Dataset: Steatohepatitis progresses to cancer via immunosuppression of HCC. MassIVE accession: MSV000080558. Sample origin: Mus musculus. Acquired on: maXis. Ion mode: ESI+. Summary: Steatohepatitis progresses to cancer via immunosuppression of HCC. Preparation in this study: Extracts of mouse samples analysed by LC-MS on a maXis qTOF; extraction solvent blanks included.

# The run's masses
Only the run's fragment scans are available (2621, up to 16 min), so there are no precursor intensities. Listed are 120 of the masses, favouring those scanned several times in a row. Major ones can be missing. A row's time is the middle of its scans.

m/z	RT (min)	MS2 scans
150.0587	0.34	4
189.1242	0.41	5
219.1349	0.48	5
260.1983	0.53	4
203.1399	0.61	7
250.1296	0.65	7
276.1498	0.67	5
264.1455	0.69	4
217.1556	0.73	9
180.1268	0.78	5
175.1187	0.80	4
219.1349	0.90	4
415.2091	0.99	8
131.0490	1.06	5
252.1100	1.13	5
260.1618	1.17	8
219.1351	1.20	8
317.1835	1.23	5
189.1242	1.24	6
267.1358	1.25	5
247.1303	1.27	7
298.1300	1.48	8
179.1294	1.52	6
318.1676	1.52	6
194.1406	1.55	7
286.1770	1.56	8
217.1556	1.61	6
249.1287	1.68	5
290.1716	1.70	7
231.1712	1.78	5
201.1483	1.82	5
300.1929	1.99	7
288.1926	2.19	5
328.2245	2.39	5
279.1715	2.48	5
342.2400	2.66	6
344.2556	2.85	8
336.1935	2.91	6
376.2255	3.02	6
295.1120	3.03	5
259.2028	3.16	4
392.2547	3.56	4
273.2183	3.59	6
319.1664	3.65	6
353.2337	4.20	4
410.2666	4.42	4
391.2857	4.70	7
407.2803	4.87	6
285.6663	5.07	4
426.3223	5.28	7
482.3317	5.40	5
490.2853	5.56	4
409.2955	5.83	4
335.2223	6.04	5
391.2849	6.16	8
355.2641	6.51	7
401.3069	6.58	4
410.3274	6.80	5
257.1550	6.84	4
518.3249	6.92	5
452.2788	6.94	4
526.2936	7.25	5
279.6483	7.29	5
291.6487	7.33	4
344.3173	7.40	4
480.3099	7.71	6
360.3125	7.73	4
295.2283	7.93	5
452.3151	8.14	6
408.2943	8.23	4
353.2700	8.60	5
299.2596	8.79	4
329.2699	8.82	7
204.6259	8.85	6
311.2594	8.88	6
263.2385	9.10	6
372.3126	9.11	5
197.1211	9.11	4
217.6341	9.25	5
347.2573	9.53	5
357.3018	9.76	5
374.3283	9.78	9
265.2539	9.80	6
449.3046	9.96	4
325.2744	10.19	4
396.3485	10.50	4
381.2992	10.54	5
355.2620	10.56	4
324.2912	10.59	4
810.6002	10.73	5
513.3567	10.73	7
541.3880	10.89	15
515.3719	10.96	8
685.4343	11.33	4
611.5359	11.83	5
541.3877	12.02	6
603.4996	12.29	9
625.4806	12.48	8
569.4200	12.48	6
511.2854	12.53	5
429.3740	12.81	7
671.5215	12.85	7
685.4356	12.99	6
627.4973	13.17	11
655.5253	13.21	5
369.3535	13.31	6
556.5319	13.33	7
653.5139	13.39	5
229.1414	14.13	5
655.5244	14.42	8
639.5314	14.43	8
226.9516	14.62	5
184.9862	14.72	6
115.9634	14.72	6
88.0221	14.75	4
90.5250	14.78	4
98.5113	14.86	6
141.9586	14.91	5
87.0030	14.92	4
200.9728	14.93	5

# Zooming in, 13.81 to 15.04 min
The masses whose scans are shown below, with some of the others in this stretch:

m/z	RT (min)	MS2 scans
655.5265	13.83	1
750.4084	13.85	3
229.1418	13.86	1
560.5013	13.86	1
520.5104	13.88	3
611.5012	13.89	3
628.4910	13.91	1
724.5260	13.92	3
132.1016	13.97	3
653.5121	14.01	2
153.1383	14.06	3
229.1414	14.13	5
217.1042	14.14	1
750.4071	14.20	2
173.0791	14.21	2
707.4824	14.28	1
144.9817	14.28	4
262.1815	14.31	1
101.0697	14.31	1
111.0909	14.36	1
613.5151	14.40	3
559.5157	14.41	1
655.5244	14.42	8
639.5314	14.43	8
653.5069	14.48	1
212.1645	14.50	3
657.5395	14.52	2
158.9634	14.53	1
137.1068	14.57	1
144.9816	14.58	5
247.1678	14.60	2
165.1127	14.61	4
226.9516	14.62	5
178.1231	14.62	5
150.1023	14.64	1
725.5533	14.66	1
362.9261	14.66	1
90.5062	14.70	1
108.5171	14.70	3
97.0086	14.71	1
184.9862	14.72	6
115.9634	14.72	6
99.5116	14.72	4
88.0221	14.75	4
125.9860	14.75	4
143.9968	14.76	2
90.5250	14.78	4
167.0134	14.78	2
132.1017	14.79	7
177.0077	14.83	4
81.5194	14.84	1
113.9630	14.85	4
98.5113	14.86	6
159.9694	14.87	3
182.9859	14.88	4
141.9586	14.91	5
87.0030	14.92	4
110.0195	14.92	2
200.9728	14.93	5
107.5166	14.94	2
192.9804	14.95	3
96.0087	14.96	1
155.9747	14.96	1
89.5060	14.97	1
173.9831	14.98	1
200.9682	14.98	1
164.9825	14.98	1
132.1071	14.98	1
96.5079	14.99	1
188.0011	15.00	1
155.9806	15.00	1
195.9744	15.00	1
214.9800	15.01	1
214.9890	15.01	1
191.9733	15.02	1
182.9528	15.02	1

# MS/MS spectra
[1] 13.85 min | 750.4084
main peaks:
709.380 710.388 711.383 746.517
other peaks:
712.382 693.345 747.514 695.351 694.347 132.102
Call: Formula candidates: C39H60NO13+, score 0.20.

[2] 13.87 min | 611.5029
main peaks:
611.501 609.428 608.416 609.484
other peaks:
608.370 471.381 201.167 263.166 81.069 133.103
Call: Small ions: 81.069 C6H9+.

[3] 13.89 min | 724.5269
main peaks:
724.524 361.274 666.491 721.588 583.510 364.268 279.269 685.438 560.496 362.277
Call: Likely the lipid PE O-36:5 (C41H74NO7P, [M+H]+).

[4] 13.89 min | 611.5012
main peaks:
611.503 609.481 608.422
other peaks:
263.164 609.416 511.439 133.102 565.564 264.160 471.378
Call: Small ions: 133.102 C10H13+.

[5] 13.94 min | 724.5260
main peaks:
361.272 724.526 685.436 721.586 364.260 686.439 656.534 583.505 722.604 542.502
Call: Tentatively the lipid PE O-36:5 (C41H74NO7P, [M+H]+). Estimated probability 0.57.
Annotated peaks: 724.526 = C41H75NO7P+ (precursor); 583.505 = C39H67O3+; 364.260 = C18H39NO4P+; 361.272 = C23H37O3+

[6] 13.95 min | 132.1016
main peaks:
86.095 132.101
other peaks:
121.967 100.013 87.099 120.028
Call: Composition C6H14NO2+; not identified further.

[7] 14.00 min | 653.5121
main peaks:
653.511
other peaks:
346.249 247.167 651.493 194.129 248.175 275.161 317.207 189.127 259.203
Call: Best ion formula, uncertain: C40H70NaO5+. Another ion of the same compound would help confirm this. Estimated probability 0.72.
Annotated peaks: 653.511 = C40H70NaO5+ (precursor); 317.207 = C18H30NaO3+; 275.161 = C15H24NaO3+; 259.203 = C16H28NaO+; 247.167 = C14H24NaO2+; 194.129 = C12H18O2+•; 189.127 = C13H17O+

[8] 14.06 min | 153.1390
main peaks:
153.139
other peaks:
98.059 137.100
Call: Best ion formula, uncertain: C9H17N2+. This scan alone may not settle the call.

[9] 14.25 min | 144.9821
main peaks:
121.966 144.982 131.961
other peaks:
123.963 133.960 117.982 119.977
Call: Reads as inorganic or metal-containing ion. Estimated probability 0.80.

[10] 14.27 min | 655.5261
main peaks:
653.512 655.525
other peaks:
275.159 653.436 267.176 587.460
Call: Best ion formula, uncertain: C40H72NaO5+. This scan alone may not settle the call.

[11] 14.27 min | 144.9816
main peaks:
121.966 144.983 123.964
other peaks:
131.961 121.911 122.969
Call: Reads as inorganic or metal-containing ion. Estimated probability 0.80.

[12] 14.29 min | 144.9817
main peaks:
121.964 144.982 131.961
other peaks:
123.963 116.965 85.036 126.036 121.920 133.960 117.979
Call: Reads as inorganic or metal-containing ion. Estimated probability 0.80.

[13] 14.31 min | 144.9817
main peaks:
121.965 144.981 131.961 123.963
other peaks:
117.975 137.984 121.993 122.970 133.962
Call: Reads as inorganic or metal-containing ion. Estimated probability 0.80.

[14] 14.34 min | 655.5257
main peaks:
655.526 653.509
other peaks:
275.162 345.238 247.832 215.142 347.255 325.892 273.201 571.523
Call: Best ion formula, uncertain: C40H72NaO5+.

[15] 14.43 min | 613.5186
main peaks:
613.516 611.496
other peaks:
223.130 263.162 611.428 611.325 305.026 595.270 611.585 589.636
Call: Best ion formula, uncertain: C40H69O4+. This scan alone may not settle the call.

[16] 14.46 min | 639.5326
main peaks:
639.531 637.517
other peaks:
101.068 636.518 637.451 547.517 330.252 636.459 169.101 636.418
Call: Best ion formula, uncertain: C40H72NaO4+. Another ion of the same compound would help confirm this.

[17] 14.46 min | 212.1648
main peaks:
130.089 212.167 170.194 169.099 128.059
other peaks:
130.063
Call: Best ion formula, uncertain: C12H22NO2+. Much of the strong signal is not assigned to this ion.

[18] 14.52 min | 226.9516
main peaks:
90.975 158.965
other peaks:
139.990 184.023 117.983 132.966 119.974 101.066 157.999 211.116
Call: Reads as salt cluster ion. This scan alone may not settle the call. Estimated probability 0.95.

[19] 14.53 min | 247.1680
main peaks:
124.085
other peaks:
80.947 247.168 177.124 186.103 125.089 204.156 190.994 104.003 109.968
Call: Best ion formula, uncertain: C12H19N6+. This scan alone may not settle the call. Much of the strong signal is not assigned to this ion.

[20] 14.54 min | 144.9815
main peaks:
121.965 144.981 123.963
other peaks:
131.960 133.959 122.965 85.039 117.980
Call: Reads as inorganic or metal-containing ion. Estimated probability 0.80.

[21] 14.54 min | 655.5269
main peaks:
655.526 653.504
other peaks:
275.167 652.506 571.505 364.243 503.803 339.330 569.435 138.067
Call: Best ion formula, uncertain: C40H72NaO5+. This scan alone may not settle the call.

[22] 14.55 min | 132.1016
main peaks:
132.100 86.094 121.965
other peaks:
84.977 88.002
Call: Best ion formula, uncertain: C6H14NO2+.

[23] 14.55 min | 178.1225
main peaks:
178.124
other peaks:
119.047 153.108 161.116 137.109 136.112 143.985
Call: Composition C11H16NO+; not identified further. This scan alone may not settle the call.

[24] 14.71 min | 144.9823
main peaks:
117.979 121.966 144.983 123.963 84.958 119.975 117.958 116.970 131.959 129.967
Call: Reads as inorganic or metal-containing ion. Estimated probability 0.80.

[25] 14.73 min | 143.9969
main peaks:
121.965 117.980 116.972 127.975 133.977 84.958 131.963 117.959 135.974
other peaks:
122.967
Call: Reads as inorganic or metal-containing ion. Estimated probability 0.80.

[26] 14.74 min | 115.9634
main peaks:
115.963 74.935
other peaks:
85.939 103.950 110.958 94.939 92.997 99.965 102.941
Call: Reads as inorganic or metal-containing ion. This scan alone may not settle the call. Estimated probability 0.68.

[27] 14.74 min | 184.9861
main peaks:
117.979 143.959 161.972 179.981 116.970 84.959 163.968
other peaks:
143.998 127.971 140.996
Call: Reads as inorganic or metal-containing ion. Estimated probability 0.80.

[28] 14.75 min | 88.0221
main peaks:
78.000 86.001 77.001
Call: Composition C3H6NS+; not identified further. This scan alone may not settle the call.

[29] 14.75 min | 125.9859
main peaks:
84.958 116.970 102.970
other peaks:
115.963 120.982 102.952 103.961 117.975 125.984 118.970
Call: Reads as inorganic or metal-containing ion. Estimated probability 0.80.

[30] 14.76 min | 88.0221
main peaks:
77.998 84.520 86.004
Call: Composition C3H6NS+; not identified further. This scan alone may not settle the call.

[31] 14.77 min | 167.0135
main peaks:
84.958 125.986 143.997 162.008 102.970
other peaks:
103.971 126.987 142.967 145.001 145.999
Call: Reads as inorganic or metal-containing ion. Estimated probability 0.80.

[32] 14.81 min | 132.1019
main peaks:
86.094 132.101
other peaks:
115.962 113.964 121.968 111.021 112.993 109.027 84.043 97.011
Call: Composition C6H14NO2+; not identified further.

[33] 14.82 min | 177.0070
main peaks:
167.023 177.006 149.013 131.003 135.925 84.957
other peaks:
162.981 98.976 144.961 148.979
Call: Reads as metal adduct ion. This scan alone may not settle the call. Estimated probability 0.95.

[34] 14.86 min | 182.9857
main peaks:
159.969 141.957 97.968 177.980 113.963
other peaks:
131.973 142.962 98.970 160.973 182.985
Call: Reads as inorganic or metal-containing ion. Estimated probability 0.80.

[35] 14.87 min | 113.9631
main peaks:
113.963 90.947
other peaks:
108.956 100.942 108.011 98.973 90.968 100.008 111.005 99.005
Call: Reads as inorganic or metal-containing ion. Estimated probability 0.80.

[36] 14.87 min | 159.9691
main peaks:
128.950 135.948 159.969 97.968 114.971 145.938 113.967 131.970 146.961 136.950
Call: Reads as inorganic or metal-containing ion. Estimated probability 0.80.

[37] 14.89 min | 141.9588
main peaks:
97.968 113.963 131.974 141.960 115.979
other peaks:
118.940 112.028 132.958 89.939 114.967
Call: Reads as inorganic or metal-containing ion. Estimated probability 0.80.

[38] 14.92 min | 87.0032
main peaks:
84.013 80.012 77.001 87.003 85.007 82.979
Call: Reads as inorganic or metal-containing ion. This scan alone may not settle the call. Estimated probability 0.59.

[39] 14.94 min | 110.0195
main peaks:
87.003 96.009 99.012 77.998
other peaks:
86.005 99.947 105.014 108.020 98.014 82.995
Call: Reads as inorganic or metal-containing ion. Estimated probability 0.81.

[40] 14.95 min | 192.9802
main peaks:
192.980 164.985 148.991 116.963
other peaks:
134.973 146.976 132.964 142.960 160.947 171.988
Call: Reads as inorganic or metal-containing ion. This scan alone may not settle the call. Estimated probability 0.78.

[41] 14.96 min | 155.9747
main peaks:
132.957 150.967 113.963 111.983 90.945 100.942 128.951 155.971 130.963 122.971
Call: Reads as inorganic or metal-containing ion. Estimated probability 0.80.

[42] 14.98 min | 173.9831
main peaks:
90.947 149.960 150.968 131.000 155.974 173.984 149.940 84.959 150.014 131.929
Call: Reads as inorganic or metal-containing ion. Estimated probability 0.65.

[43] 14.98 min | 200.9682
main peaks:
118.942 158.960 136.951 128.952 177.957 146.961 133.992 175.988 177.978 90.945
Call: Reads as inorganic or metal-containing ion. Estimated probability 0.65.

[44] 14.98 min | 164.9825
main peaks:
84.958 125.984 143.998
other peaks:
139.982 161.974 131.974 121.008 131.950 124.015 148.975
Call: Not annotated.

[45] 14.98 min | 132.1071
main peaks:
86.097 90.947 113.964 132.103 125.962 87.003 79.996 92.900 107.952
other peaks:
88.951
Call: No confident match or formula.

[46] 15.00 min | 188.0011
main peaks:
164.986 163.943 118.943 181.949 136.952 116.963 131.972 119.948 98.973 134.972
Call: Reads as inorganic or metal-containing ion. Estimated probability 0.65.

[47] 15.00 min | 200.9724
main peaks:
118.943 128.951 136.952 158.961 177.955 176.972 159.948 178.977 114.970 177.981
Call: Reads as inorganic or metal-containing ion. Estimated probability 0.80.

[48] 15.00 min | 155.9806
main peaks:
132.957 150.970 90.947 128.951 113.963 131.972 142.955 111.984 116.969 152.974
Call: Reads as inorganic or metal-containing ion. Estimated probability 0.65.

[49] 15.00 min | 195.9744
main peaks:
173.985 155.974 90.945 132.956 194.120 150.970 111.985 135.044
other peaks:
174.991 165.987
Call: Reads as inorganic or metal-containing ion. Estimated probability 0.65.

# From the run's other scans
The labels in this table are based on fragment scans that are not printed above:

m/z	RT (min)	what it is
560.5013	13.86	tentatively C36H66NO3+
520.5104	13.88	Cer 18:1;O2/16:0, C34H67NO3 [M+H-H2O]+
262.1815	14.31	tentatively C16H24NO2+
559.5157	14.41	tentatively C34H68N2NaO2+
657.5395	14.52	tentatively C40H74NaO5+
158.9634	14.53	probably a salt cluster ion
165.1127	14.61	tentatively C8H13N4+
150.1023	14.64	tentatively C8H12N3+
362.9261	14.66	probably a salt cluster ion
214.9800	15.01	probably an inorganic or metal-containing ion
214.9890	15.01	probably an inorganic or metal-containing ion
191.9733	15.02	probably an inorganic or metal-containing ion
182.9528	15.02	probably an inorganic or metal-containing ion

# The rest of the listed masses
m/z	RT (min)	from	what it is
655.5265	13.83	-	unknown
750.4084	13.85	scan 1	unknown
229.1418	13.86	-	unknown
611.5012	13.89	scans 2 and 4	unknown
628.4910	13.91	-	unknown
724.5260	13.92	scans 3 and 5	likely PE O-36:5, C41H74NO7P [M+H]+
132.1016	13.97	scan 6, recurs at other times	probably C6H14NO2+ (perhaps background, or a peak's tail)
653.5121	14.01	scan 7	tentatively C40H70NaO5+
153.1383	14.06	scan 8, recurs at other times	tentatively C9H17N2+ (perhaps background, or a peak's tail)
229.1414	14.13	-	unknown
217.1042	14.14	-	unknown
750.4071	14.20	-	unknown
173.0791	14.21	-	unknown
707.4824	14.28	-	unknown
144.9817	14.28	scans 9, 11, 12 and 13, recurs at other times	probably an inorganic or metal-containing ion (perhaps background, or a peak's tail)
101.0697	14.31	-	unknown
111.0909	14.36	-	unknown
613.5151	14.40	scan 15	tentatively C40H69O4+
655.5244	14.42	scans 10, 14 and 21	tentatively C40H72NaO5+
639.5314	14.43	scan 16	tentatively C40H72NaO4+
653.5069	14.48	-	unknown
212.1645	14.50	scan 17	tentatively C12H22NO2+ (the spectrum may be mixed)
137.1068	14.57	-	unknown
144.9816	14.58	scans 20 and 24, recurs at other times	probably an inorganic or metal-containing ion (perhaps background, or a peak's tail)
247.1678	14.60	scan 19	tentatively C12H19N6+ (the spectrum may be mixed)
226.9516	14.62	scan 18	probably a salt cluster ion
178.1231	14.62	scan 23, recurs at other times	probably C11H16NO+ (perhaps background, or a peak's tail)
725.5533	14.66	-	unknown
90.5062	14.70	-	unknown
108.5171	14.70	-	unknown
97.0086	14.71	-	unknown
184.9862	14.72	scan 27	probably an inorganic or metal-containing ion
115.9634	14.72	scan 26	probably an inorganic or metal-containing ion
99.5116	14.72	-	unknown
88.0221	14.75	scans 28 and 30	probably C3H6NS+
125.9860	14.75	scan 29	probably an inorganic or metal-containing ion
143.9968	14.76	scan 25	probably an inorganic or metal-containing ion
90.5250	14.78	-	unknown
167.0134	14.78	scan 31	probably an inorganic or metal-containing ion
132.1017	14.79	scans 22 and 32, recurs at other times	tentatively C6H14NO2+ (perhaps background, or a peak's tail)
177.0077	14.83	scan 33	probably a metal adduct ion
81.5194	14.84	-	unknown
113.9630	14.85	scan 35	probably an inorganic or metal-containing ion
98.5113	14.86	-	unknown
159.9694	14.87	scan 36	probably an inorganic or metal-containing ion
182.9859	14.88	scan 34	probably an inorganic or metal-containing ion
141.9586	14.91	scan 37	probably an inorganic or metal-containing ion
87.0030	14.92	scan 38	probably an inorganic or metal-containing ion
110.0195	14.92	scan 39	probably an inorganic or metal-containing ion
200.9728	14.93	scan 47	probably an inorganic or metal-containing ion
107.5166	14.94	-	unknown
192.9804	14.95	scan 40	probably an inorganic or metal-containing ion
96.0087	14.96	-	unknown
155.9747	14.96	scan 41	probably an inorganic or metal-containing ion
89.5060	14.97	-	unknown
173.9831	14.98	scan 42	probably an inorganic or metal-containing ion
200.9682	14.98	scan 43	probably an inorganic or metal-containing ion
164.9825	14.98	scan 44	unknown
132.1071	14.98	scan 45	unknown
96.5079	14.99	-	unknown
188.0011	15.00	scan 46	probably an inorganic or metal-containing ion
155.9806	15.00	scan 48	probably an inorganic or metal-containing ion
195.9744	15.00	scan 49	probably an inorganic or metal-containing ion